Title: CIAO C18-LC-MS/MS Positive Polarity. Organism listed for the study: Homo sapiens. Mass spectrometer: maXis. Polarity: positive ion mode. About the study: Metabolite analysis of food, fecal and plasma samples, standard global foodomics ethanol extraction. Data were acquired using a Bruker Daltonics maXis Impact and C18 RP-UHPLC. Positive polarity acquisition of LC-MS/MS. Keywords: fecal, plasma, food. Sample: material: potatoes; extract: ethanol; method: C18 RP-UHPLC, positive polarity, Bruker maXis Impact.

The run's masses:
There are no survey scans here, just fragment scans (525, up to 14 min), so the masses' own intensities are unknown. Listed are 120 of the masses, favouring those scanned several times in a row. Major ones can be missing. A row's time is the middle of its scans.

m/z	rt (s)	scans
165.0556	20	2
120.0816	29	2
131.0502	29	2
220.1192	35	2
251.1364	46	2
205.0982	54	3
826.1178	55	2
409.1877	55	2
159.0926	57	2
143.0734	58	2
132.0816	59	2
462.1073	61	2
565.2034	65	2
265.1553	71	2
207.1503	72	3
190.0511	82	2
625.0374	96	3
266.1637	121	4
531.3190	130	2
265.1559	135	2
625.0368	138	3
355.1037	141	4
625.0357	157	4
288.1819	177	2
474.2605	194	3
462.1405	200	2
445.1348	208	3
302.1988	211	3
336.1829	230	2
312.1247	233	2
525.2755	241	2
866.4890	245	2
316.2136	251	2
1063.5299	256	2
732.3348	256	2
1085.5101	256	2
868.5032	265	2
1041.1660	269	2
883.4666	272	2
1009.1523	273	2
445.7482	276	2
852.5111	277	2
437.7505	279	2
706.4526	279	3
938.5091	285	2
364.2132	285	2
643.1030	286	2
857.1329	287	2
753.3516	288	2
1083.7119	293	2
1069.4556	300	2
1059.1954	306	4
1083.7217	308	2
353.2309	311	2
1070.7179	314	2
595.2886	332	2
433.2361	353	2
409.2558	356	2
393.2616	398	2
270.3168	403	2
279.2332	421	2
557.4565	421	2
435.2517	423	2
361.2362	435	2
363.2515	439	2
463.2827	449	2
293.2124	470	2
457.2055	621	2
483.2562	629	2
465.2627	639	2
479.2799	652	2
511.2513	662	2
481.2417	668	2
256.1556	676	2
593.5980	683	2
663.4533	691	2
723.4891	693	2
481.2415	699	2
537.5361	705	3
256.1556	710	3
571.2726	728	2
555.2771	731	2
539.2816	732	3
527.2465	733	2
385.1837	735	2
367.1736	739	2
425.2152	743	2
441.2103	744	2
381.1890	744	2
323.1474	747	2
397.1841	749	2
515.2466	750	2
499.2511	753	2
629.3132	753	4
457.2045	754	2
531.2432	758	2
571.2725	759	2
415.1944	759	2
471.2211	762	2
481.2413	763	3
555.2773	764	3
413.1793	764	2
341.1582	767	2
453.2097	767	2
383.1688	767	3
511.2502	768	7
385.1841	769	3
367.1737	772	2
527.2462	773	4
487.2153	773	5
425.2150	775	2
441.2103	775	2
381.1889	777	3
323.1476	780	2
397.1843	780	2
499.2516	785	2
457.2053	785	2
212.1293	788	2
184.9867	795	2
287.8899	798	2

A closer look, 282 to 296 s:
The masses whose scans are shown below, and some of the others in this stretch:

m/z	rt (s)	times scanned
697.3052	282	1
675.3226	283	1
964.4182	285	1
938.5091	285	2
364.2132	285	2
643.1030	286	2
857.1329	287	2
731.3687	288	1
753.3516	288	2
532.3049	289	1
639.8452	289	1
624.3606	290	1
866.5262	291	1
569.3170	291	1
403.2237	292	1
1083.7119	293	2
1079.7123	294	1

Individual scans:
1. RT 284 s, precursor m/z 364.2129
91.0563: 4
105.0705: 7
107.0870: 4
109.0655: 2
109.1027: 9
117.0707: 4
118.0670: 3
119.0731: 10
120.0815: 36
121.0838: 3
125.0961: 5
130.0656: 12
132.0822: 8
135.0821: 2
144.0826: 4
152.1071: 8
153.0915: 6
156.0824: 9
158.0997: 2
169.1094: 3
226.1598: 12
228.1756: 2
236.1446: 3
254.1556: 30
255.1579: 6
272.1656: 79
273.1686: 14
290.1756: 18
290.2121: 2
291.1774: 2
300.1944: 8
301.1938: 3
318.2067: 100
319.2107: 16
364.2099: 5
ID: Likely formula C20H29NO5 ([M+H]+, ion C20H30NO5+). (p = 0.94). Likely class: Carboxylic acids and derivatives.
Fragment ions: 105.0705 C8H9+ | 107.0870 C8H11+ | 109.1027 C8H13+ | 117.0707 C9H9+ | 120.0815 C8H10N+ | 125.0961 C8H13O+ | 130.0656 C9H8N+ | 132.0822 C9H10N+ | 153.0915 C9H13O2+ | 156.0824 C11H10N+ | 226.1598 C16H20N+ | 254.1556 C17H20NO+ | 272.1656 C17H22NO2+ | 290.1756 C17H24NO3+

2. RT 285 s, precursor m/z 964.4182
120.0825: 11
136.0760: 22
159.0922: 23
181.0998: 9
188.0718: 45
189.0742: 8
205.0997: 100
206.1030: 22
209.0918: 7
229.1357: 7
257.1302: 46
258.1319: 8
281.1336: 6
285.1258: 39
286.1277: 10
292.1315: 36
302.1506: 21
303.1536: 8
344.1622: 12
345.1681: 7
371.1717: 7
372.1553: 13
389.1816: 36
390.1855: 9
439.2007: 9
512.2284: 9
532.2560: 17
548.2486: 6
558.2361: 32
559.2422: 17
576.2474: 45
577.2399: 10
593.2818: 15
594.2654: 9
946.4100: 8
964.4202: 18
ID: Low-mass fragments fit 159.0922 C10H11N2+, 120.0825 C8H10N+.

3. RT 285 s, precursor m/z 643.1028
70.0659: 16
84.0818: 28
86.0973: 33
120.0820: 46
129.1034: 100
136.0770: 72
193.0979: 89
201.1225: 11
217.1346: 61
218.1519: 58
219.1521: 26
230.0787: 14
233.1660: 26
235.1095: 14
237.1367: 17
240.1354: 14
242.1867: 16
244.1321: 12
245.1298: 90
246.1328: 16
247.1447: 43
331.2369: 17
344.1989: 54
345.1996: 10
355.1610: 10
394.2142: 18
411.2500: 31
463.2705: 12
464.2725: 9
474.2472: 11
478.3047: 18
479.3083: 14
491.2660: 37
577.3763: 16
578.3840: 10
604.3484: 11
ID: Low-mass fragments fit 136.0770 C8H10NO+, 129.1034 C6H13N2O+, 120.0820 C8H10N+, 86.0973 C5H12N+, 84.0818 C5H10N+, 70.0659 C4H8N+.

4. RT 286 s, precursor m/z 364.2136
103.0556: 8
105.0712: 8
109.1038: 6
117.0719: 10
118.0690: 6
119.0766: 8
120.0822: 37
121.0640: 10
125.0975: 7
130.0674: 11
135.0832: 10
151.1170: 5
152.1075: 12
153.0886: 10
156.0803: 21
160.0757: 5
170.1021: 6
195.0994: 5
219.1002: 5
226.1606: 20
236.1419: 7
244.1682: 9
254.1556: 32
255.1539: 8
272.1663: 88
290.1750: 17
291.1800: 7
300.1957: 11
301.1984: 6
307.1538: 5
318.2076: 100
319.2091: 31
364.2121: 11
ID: Likely formula C20H29NO5 ([M+H]+, ion C20H30NO5+). (p = 0.95). Likely class: Carboxylic acids and derivatives.
Fragment ions: 103.0556 C8H7+ | 105.0712 C8H9+ | 120.0822 C8H10N+ | 125.0975 C8H13O+ | 152.1075 C9H14NO+ | 226.1606 C16H20N+ | 254.1556 C17H20NO+ | 272.1663 C17H22NO2+ | 318.2076 C19H28NO3+ | 364.2121 C20H30NO5+ (precursor)

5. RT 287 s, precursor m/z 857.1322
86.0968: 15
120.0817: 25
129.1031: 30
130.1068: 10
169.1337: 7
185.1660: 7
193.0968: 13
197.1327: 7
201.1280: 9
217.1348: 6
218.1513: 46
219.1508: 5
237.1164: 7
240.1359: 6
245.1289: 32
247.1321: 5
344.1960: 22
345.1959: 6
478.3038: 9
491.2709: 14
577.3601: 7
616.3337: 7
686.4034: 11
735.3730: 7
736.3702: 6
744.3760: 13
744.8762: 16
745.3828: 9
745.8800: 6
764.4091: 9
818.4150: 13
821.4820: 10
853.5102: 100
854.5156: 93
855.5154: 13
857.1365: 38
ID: Low-mass fragments fit 120.0817 C8H10N+, 86.0968 C5H12N+.

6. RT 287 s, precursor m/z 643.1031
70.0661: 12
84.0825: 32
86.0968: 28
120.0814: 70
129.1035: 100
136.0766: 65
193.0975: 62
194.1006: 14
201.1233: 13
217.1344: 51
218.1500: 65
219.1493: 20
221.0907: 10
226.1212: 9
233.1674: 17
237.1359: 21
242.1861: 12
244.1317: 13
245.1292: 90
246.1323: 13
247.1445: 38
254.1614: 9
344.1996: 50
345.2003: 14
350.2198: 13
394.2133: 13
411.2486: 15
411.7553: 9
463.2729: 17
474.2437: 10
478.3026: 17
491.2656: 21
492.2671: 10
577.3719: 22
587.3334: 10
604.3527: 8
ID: Low-mass fragments fit 129.1035 C6H13N2O+, 120.0814 C8H10N+, 86.0968 C5H12N+, 70.0661 C4H8N+. Candidate ion formulas, none certain: C15H29N6O18P2+ 0.08.

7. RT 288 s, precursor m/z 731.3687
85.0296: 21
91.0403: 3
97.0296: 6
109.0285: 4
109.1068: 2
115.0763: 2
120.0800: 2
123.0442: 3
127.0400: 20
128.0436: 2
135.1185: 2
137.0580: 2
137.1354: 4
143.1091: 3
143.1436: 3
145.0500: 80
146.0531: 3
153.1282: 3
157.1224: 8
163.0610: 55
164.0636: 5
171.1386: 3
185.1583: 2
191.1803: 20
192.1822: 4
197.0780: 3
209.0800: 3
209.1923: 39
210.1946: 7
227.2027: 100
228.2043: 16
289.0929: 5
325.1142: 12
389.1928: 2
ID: The ion is C32H59O18+. (p = 0.99).
Fragment ions: 85.0296 C4H5O2+ | 97.0296 C5H5O2+ | 109.0285 C6H5O2+ | 127.0400 C6H7O3+ | 145.0500 C6H9O4+ | 163.0610 C6H11O5+ | 191.1803 C14H23+ | 209.1923 C14H25O+ | 227.2027 C14H27O2+ | 289.0929 C12H17O8+ | 325.1142 C12H21O10+

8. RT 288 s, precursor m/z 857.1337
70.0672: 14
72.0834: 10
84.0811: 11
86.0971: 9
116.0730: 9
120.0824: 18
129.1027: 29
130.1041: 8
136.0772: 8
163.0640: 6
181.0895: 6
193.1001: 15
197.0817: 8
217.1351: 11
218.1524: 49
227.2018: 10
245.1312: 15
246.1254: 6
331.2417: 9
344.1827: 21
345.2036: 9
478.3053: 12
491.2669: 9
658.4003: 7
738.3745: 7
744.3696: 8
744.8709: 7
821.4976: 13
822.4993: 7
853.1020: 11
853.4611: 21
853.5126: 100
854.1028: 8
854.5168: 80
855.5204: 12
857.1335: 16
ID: Low-mass fragments fit 136.0772 C8H10NO+, 120.0824 C8H10N+, 86.0971 C5H12N+, 84.0811 C5H10N+.

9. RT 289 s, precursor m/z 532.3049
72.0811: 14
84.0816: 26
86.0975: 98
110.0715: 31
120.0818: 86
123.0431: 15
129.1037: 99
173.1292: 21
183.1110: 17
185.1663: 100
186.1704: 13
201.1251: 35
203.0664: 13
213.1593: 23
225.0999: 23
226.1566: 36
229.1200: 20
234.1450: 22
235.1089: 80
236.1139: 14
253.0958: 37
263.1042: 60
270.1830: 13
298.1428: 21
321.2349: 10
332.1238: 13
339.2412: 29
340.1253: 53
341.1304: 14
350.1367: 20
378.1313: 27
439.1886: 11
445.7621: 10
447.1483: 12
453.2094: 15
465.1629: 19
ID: Low-mass fragments fit 129.1037 C6H13N2O+, 120.0818 C8H10N+, 110.0715 C5H8N3+, 86.0975 C5H12N+, 84.0816 C5H10N+, 72.0811 C4H10N+. Candidate ion formulas, none certain: C28H42N3O7+ 0.17.

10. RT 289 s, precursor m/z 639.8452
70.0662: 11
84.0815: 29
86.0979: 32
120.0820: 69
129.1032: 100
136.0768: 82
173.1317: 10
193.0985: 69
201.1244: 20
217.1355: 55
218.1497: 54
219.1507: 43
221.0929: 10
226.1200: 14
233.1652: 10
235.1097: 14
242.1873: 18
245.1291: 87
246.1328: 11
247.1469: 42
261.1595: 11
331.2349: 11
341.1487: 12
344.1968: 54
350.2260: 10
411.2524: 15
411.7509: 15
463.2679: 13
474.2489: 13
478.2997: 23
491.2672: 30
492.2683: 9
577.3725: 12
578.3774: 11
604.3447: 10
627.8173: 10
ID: Low-mass fragments fit 136.0768 C8H10NO+, 120.0820 C8H10N+, 86.0979 C5H12N+, 84.0815 C5H10N+, 70.0662 C4H8N+.

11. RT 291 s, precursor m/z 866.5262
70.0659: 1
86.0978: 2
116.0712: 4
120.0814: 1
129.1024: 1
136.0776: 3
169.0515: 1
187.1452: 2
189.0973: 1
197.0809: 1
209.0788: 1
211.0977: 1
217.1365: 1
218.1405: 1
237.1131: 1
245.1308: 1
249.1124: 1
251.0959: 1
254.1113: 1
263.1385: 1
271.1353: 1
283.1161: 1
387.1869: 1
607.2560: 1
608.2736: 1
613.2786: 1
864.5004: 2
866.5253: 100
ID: Low-mass fragments fit 136.0776 C8H10NO+, 120.0814 C8H10N+, 116.0712 C5H10NO2+, 86.0978 C5H12N+, 70.0659 C4H8N+.

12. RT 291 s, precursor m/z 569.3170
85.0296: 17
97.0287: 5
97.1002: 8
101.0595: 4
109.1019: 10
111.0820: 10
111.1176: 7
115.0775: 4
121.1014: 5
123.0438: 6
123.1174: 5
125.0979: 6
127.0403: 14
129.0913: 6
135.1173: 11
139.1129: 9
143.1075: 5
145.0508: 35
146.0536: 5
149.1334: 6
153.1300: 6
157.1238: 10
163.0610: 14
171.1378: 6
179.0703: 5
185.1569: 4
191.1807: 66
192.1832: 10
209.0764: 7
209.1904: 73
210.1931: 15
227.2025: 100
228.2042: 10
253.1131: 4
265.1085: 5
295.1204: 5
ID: Likely formula C26H48O13 ([M+H]+, ion C26H49O13+). (p = 0.97).
Fragment ions: 85.0296 C4H5O2+ | 97.0287 C5H5O2+ | 101.0595 C5H9O2+ | 109.1019 C8H13+ | 111.0820 C7H11O+ | 111.1176 C8H15+ | 121.1014 C9H13+ | 123.1174 C9H15+ | 125.0979 C8H13O+ | 127.0403 C6H7O3+ | 129.0913 C7H13O2+ | 135.1173 C10H15+ | 139.1129 C9H15O+ | 143.1075 C8H15O2+ | 145.0508 C6H9O4+ | 149.1334 C11H17+ | 157.1238 C9H17O2+ | 163.0610 C6H11O5+ | 191.1807 C14H23+ | 209.1904 C14H25O+ | 227.2025 C14H27O2+ | 265.1085 C14H17O5+ | 295.1204 C15H19O6+

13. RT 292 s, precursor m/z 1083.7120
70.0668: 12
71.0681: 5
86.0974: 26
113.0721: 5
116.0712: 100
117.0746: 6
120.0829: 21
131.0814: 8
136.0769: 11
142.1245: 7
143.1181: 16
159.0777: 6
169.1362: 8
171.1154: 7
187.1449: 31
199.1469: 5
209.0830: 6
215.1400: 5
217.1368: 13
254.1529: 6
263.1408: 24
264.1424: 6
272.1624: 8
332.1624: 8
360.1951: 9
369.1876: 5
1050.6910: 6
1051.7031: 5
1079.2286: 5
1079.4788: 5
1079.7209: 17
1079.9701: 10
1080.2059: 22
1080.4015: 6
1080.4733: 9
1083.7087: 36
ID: Low-mass fragments fit 159.0777 C6H11N2O3+, 142.1245 C8H16NO+, 136.0769 C8H10NO+, 116.0712 C5H10NO2+, 86.0974 C5H12N+.

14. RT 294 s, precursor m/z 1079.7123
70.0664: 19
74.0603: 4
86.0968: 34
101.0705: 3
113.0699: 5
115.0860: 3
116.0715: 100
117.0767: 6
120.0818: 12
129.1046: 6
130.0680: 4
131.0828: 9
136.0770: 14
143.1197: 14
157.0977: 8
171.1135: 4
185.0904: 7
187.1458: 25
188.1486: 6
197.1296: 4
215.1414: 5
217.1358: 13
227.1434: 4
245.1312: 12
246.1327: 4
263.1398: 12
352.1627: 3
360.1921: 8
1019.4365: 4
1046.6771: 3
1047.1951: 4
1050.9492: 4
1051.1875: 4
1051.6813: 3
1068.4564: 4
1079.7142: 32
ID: Low-mass fragments fit 143.1197 C7H15N2O+, 136.0770 C8H10NO+, 120.0818 C8H10N+, 116.0715 C5H10NO2+, 86.0968 C5H12N+, 70.0664 C4H8N+.

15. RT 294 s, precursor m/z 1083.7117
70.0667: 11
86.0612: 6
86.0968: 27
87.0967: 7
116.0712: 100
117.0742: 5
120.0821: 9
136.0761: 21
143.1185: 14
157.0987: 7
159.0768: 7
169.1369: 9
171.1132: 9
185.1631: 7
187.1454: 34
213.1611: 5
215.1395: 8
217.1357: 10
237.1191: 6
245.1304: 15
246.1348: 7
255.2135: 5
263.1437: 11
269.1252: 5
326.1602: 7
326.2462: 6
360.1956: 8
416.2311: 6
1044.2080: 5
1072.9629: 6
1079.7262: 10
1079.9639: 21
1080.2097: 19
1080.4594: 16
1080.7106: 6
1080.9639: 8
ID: Low-mass fragments fit 159.0768 C6H11N2O3+, 120.0821 C8H10N+, 116.0712 C5H10NO2+, 86.0968 C5H12N+, 86.0612 C4H8NO+.

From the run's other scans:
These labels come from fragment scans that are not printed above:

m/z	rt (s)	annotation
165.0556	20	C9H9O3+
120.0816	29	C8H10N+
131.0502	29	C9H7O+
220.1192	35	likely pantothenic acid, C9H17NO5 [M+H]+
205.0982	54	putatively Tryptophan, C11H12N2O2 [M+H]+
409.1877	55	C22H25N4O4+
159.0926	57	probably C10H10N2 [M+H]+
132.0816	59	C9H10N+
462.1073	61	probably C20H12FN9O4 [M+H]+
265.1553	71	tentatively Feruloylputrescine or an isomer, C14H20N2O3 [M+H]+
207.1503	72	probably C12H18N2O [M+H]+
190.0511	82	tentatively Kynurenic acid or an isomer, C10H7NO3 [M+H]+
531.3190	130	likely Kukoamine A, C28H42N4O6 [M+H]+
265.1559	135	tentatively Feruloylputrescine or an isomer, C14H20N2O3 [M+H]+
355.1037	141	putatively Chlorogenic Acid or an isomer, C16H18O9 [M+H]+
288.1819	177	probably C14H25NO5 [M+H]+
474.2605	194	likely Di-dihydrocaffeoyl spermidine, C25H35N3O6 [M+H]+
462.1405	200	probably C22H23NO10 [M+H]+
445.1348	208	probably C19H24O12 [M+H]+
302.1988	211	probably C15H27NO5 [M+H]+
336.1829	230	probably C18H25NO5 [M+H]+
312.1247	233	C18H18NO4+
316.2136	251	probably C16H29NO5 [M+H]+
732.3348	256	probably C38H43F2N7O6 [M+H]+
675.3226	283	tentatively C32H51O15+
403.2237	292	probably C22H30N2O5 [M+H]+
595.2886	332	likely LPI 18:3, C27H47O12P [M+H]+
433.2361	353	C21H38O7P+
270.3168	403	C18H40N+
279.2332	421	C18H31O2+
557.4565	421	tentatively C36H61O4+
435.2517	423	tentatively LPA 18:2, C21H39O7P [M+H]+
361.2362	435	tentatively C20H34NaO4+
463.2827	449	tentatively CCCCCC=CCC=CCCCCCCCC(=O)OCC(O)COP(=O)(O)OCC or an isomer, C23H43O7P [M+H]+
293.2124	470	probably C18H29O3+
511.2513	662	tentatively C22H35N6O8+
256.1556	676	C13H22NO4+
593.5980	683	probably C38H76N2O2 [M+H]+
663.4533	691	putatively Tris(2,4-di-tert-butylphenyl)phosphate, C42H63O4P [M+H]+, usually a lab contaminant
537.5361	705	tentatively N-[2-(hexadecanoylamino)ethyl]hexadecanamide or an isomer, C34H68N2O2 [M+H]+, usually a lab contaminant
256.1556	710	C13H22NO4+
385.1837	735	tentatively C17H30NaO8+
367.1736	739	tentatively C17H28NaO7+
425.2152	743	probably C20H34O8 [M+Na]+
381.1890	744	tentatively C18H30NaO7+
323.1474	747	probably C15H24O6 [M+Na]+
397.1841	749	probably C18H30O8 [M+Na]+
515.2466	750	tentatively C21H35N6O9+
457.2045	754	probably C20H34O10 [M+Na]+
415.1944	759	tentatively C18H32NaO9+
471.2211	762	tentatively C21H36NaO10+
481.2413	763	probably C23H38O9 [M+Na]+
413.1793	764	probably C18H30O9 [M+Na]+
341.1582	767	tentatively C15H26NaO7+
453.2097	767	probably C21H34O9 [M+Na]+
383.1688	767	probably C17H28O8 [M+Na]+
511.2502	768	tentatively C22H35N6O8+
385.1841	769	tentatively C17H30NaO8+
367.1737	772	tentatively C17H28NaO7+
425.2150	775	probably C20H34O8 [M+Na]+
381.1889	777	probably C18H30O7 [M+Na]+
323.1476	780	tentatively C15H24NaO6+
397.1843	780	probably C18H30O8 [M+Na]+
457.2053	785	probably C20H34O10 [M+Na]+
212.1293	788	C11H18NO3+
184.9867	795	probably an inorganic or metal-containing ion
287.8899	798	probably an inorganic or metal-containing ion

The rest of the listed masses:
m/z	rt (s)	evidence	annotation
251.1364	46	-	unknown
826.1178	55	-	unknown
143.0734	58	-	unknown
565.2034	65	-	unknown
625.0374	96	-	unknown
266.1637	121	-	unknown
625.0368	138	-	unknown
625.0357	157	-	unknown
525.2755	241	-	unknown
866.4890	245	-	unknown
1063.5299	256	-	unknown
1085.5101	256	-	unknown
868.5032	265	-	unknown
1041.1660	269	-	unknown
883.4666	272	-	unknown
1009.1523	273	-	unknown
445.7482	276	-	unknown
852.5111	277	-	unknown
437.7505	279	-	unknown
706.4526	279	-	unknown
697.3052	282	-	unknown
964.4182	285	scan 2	unknown
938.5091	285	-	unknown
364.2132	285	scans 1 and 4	probably C20H29NO5 [M+H]+
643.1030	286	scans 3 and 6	unknown
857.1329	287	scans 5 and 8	unknown
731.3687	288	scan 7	C32H59O18+
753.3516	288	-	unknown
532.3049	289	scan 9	unknown
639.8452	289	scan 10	unknown
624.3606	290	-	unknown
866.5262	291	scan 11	unknown
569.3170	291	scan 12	probably C26H48O13 [M+H]+
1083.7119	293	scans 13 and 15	unknown
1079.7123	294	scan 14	unknown
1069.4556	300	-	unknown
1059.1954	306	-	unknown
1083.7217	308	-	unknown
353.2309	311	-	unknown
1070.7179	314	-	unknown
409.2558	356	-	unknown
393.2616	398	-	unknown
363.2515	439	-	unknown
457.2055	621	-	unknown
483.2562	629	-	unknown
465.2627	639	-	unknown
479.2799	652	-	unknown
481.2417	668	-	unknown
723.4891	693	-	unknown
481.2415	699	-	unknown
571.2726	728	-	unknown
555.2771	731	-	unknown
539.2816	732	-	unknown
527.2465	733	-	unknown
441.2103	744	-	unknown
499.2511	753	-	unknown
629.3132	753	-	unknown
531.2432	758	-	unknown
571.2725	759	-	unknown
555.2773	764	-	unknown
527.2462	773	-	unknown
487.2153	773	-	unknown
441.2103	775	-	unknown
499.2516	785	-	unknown